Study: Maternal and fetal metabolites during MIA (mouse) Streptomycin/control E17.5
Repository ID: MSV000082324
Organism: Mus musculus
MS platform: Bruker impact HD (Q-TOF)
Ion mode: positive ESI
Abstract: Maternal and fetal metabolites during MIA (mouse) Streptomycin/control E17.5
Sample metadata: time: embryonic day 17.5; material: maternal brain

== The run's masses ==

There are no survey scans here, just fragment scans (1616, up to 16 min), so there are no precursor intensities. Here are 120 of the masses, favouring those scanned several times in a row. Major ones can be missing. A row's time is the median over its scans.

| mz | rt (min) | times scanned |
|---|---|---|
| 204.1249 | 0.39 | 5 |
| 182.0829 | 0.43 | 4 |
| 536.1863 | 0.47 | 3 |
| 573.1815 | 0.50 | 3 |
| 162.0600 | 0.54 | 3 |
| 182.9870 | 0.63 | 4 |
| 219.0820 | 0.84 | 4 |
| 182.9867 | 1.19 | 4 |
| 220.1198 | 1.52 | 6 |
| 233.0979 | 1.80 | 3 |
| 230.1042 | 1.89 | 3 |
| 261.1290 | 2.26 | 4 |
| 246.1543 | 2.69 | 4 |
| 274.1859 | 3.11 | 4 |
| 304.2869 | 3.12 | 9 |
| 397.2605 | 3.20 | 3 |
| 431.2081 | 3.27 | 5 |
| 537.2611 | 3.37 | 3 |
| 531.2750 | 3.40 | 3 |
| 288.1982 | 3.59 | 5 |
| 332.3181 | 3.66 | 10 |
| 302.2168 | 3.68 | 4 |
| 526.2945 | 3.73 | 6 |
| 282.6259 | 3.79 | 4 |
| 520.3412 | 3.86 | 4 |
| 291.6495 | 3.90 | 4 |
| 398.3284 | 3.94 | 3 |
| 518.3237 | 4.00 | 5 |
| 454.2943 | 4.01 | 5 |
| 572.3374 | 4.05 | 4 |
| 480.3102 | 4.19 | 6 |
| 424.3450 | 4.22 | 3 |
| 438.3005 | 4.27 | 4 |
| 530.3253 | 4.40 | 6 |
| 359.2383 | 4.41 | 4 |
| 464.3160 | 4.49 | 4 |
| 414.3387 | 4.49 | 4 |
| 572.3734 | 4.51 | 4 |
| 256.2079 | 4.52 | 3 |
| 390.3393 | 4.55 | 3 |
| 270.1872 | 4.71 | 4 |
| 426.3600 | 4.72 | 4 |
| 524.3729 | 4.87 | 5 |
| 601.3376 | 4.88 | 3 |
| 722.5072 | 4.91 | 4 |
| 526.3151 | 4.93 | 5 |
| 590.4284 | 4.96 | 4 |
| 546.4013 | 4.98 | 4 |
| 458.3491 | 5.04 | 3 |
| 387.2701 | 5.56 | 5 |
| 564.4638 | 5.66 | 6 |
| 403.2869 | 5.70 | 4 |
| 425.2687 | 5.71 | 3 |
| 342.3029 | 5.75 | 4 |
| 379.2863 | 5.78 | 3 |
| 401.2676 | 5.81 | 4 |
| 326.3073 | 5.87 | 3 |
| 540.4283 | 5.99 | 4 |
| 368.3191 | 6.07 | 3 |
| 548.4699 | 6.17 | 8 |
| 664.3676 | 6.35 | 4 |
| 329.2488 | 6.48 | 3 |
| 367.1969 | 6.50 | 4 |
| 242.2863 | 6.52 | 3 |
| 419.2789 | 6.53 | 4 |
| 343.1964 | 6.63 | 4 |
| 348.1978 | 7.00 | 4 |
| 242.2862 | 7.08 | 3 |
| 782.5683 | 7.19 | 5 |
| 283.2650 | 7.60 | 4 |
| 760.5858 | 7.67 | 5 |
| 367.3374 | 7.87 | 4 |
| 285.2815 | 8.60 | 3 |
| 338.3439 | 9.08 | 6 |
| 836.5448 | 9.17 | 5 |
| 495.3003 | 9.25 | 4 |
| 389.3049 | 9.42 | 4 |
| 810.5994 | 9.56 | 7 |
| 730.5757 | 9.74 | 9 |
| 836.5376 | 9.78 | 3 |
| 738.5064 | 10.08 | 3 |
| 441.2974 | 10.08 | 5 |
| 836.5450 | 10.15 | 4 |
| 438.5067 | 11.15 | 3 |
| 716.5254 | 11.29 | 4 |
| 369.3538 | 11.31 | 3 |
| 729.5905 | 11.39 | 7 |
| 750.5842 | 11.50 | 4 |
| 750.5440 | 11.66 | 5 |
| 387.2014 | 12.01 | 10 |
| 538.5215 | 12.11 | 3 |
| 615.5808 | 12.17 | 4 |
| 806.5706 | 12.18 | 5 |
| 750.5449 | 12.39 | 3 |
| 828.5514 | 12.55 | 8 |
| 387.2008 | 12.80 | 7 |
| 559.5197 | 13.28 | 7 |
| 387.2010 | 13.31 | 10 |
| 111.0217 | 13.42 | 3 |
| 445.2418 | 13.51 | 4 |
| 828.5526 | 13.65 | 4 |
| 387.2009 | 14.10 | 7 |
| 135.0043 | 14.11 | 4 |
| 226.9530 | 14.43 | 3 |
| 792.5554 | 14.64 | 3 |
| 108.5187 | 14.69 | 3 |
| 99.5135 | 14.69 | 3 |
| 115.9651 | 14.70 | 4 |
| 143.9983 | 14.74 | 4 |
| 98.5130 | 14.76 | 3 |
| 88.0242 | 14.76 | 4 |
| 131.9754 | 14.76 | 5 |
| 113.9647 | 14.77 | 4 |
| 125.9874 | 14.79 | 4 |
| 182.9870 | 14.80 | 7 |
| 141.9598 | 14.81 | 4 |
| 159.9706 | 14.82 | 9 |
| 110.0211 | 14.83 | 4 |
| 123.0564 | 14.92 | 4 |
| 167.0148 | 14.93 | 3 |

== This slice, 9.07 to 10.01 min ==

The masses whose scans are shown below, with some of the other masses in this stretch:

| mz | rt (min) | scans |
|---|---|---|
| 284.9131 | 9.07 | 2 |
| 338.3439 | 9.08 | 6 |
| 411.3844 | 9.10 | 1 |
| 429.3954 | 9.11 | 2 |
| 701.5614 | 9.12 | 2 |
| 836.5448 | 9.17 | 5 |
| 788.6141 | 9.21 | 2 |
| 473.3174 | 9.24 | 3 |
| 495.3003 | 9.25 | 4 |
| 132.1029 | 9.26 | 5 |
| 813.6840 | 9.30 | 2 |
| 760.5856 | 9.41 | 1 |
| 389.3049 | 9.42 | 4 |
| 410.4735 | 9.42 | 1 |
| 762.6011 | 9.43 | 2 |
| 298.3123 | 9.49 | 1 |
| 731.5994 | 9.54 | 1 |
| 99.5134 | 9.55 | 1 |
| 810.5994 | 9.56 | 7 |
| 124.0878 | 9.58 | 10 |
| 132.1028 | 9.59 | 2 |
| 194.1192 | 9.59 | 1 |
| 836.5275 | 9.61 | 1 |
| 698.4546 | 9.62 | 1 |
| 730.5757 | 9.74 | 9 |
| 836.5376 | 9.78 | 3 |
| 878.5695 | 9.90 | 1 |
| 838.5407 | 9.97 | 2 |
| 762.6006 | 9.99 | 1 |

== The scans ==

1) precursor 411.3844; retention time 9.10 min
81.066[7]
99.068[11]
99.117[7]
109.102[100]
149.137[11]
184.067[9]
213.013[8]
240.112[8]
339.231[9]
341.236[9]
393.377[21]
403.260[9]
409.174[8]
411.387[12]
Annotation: Best ion formula, uncertain: C26H51O3+.
Peak formulas, by exact mass:
- 99.117: C7H15+
- 109.102: C8H13+
- 393.377: C26H49O2+
- 411.387: C26H51O3+ (precursor)

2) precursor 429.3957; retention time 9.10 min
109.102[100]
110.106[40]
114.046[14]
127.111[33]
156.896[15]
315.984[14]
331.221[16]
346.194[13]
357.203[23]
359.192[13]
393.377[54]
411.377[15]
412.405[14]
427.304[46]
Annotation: Best ion formula, uncertain: C26H53O4+. Much of the strong signal is not assigned to this ion.

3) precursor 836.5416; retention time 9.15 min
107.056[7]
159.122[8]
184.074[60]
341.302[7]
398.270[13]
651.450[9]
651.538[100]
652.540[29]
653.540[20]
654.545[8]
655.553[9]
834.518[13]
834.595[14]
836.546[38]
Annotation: Fragments are those of a phosphatidylserine. Mass fits PS 40:6, C46H78NO10P, as [M+H]+.
Peak formulas, by exact mass:
- 653.540: C39H73O7+
- 836.546: C46H79NO10P+ (precursor)

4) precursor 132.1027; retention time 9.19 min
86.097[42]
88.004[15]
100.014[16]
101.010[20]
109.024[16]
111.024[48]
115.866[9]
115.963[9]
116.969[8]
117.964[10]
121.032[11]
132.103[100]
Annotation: Composition C6H14NO2+; not identified further. This scan alone may not settle the call.

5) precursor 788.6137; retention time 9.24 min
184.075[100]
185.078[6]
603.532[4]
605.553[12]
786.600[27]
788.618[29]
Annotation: Ion C44H87NO8P+, likely [M+H]+ of C44H86NO8P; structure open. Class: Glycerophospholipids.
Peak formulas, by exact mass:
- 184.075: C5H15NO4P+
- 605.553: C39H73O4+
- 788.618: C44H87NO8P+ (precursor)

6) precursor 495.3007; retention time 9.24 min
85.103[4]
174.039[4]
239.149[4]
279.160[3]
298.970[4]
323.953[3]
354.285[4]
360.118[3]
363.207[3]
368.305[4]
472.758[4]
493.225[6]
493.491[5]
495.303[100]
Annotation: Composition C29H45NaO3P+; not identified further. This ion alone may not settle the call.

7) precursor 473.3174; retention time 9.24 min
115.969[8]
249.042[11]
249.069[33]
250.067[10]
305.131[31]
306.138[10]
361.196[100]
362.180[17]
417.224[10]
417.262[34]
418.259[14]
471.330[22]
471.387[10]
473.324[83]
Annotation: Best ion formula, uncertain: C31H41N2O2+. This ion alone may not settle the call.
Peak formulas, by exact mass:
- 249.069: C15H9N2O2+
- 305.131: C19H17N2O2+
- 361.196: C23H25N2O2+
- 473.324: C31H41N2O2+ (precursor)

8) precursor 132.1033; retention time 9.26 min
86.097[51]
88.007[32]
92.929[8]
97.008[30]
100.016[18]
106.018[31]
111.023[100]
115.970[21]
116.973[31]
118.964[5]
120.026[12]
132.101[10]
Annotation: Composition C6H14NO2+; not identified further. This scan alone may not settle the call. Much of the strong signal is not assigned to this ion.

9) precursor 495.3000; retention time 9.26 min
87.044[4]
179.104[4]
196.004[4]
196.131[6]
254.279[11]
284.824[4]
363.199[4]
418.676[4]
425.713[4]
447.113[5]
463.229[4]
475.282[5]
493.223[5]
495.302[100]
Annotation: Best ion formula, uncertain: C31H40N2NaO2+. This ion alone may not settle the call.

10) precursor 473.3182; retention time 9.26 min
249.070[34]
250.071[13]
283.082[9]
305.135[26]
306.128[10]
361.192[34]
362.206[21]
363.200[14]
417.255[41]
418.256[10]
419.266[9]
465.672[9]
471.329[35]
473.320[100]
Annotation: Composition C29H46O3P+; not identified further. This scan alone may not settle the call.

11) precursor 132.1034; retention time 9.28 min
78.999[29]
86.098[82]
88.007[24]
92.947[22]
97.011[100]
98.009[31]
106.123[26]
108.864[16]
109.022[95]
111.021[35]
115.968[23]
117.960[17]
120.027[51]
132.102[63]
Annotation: Ion C6H14NO2+, likely [M+H]+ of C6H13NO2; structure open. Much of the strong signal is not assigned to this ion.

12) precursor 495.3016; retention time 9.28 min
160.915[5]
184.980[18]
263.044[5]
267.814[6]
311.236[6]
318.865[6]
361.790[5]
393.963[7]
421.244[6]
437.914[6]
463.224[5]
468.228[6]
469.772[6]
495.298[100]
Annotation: Best ion formula, uncertain: C31H40N2NaO2+. This ion alone may not settle the call.

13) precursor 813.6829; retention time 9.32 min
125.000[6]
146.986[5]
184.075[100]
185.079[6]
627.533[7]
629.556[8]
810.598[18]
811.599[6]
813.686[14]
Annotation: Ion C47H94N2O6P+, likely [M+H]+ of C47H93N2O6P; structure open.
Peak formulas, by exact mass:
- 146.986: C4H4O4P+
- 184.075: C5H15NO4P+
- 813.686: C47H94N2O6P+ (precursor)

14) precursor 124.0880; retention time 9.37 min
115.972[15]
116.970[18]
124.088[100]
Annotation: Best ion formula, uncertain: C6H10N3+. This scan alone may not settle the call.

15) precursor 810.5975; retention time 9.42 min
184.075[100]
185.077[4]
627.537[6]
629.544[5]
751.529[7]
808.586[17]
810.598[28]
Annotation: Probably PC 38:4, C46H84NO8P, as [M+H]+.
Peak formulas, by exact mass:
- 184.075: C5H15NO4P+
- 751.529: C43H76O8P+
- 810.598: C46H85NO8P+ (precursor)

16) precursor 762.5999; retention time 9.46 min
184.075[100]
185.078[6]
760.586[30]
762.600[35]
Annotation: [M+H]+ of PC 34:0, C42H84NO8P.
Peak formulas, by exact mass:
- 184.075: C5H15NO4P+
- 762.600: C42H85NO8P+ (precursor)

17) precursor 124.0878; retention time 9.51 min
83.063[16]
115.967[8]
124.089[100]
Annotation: Best ion formula, uncertain: C6H10N3+. This scan alone may not settle the call.

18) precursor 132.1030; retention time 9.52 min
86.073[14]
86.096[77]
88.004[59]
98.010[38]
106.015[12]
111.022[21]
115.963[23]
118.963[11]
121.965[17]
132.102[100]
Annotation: Ion C6H14NO2+, likely [M+H]+ of C6H13NO2; structure open.

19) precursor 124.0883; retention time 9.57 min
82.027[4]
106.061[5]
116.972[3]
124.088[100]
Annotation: Best ion formula, uncertain: C6H10N3+. This scan alone may not settle the call.

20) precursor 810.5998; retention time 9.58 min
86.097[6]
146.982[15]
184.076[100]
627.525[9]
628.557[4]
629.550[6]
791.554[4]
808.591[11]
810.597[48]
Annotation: Probably PC 38:4, C46H84NO8P, as [M+H]+.
Peak formulas, by exact mass:
- 86.097: C5H12N+

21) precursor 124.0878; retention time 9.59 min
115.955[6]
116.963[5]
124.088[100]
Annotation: Best ion formula, uncertain: C6H10N3+. This scan alone may not settle the call.

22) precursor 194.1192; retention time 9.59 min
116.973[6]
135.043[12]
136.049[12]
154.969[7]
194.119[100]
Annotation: Best ion formula, uncertain: C11H16NO2+. This scan alone may not settle the call.

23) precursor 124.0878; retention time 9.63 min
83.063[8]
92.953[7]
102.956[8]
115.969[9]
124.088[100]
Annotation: Best ion formula, uncertain: C6H10N3+. This scan alone may not settle the call.

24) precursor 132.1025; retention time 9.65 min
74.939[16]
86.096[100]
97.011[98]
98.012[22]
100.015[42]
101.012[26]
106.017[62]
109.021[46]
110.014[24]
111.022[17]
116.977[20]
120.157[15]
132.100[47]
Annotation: Ion C6H14NO2+, likely [M+H]+ of C6H13NO2; structure open. Much of the strong signal is not assigned to this ion.

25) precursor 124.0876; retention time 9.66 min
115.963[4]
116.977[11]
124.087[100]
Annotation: Best ion formula, uncertain: C6H10N3+.

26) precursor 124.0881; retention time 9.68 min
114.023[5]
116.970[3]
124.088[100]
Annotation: Best ion formula, uncertain: C6H10N3+. This scan alone may not settle the call.

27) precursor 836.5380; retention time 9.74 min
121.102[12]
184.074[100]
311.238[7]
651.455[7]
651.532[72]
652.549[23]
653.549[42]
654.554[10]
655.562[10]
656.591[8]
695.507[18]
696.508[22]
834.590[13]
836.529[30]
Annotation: Ion C46H79NO10P+, likely [M+H]+ of C46H78NO10P; structure open. This scan alone may not settle the call.
Peak formulas, by exact mass:
- 121.102: C9H13+
- 184.074: C5H15NO4P+
- 652.549: C39H75NO4P+
- 695.507: C40H72O7P+

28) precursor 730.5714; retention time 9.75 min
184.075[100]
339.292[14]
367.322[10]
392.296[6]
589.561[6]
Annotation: Best ion formula, uncertain: C41H81NO7P+.
Peak formulas, by exact mass:
- 184.075: C5H15NO4P+
- 339.292: C21H39O3+
- 367.322: C23H43O3+
- 589.561: C39H73O3+

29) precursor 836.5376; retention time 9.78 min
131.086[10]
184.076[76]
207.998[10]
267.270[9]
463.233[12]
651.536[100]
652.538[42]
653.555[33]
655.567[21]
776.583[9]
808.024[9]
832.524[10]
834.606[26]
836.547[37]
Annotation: Composition C46H79NO10P+; not identified further. This scan alone may not settle the call.
Peak formulas, by exact mass:
- 131.086: C10H11+
- 267.270: C18H35O+
- 653.555: C43H73O4+
- 836.547: C46H79NO10P+ (precursor)

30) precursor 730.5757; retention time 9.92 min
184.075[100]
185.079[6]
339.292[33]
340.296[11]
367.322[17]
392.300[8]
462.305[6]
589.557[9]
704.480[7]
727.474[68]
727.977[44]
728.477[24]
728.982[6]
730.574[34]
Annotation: Best ion formula, uncertain: C41H81NO7P+. This scan alone may not settle the call.
Peak formulas, by exact mass:
- 184.075: C5H15NO4P+
- 339.292: C21H39O3+
- 367.322: C23H43O3+
- 392.300: C27H38NO+
- 462.305: C23H45NO6P+
- 589.557: C39H73O3+
- 730.574: C41H81NO7P+ (precursor)

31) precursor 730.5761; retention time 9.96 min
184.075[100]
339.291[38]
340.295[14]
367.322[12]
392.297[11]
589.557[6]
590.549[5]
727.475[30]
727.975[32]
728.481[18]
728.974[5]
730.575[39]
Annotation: Best ion formula, uncertain: C41H81NO7P+. Class: Glycerophospholipids.
Peak formulas, by exact mass:
- 184.075: C5H15NO4P+
- 339.291: C21H39O3+
- 367.322: C23H43O3+
- 589.557: C39H73O3+
- 730.575: C41H81NO7P+ (precursor)

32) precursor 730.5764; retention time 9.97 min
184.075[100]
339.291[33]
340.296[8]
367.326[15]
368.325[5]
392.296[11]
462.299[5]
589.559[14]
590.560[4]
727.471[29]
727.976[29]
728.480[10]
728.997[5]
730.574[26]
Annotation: Best ion formula, uncertain: C41H81NO7P+.
Peak formulas, by exact mass:
- 184.075: C5H15NO4P+
- 339.291: C21H39O3+
- 367.326: C23H43O3+
- 462.299: C23H45NO6P+
- 589.559: C39H73O3+
- 730.574: C41H81NO7P+ (precursor)

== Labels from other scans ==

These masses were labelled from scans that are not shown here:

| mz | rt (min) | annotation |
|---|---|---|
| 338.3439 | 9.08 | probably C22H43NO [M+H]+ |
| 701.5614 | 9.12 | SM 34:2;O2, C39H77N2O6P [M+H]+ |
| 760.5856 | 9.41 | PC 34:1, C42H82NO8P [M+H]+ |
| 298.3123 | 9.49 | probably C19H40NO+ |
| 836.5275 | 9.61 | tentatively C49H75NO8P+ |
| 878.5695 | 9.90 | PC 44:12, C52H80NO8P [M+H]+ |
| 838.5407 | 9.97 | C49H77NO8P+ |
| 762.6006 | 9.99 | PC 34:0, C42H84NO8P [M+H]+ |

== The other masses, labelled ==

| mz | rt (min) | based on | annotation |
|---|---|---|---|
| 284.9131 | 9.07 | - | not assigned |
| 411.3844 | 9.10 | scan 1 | tentatively C26H51O3+ |
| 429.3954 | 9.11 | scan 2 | tentatively C26H53O4+ (the spectrum may be mixed) |
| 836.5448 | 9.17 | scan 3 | PS 40:6, C46H78NO10P [M+H]+ |
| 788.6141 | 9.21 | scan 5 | probably C44H86NO8P [M+H]+ |
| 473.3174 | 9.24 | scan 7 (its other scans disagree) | tentatively C31H41N2O2+ |
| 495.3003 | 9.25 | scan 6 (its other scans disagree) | probably C29H45NaO3P+ |
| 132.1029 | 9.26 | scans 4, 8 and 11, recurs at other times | probably C6H13NO2 [M+H]+ (the spectrum may be mixed) (perhaps background, or a peak's tail) |
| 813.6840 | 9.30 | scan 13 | probably C47H93N2O6P [M+H]+ |
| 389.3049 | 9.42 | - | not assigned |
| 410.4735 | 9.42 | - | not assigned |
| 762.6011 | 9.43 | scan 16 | PC 34:0, C42H84NO8P [M+H]+ |
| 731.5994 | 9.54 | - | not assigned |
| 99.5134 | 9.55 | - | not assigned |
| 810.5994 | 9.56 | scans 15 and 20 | likely PC 38:4, C46H84NO8P [M+H]+ |
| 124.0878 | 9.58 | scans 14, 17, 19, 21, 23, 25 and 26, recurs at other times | tentatively C6H10N3+ (perhaps background, or a peak's tail) |
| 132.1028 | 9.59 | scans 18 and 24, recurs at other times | probably C6H13NO2 [M+H]+ (perhaps background, or a peak's tail) |
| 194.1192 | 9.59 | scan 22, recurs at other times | tentatively C11H16NO2+ (perhaps background, or a peak's tail) |
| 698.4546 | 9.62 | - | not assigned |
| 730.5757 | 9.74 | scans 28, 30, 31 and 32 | tentatively C41H81NO7P+ |
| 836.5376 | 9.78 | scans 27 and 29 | probably C46H78NO10P [M+H]+ |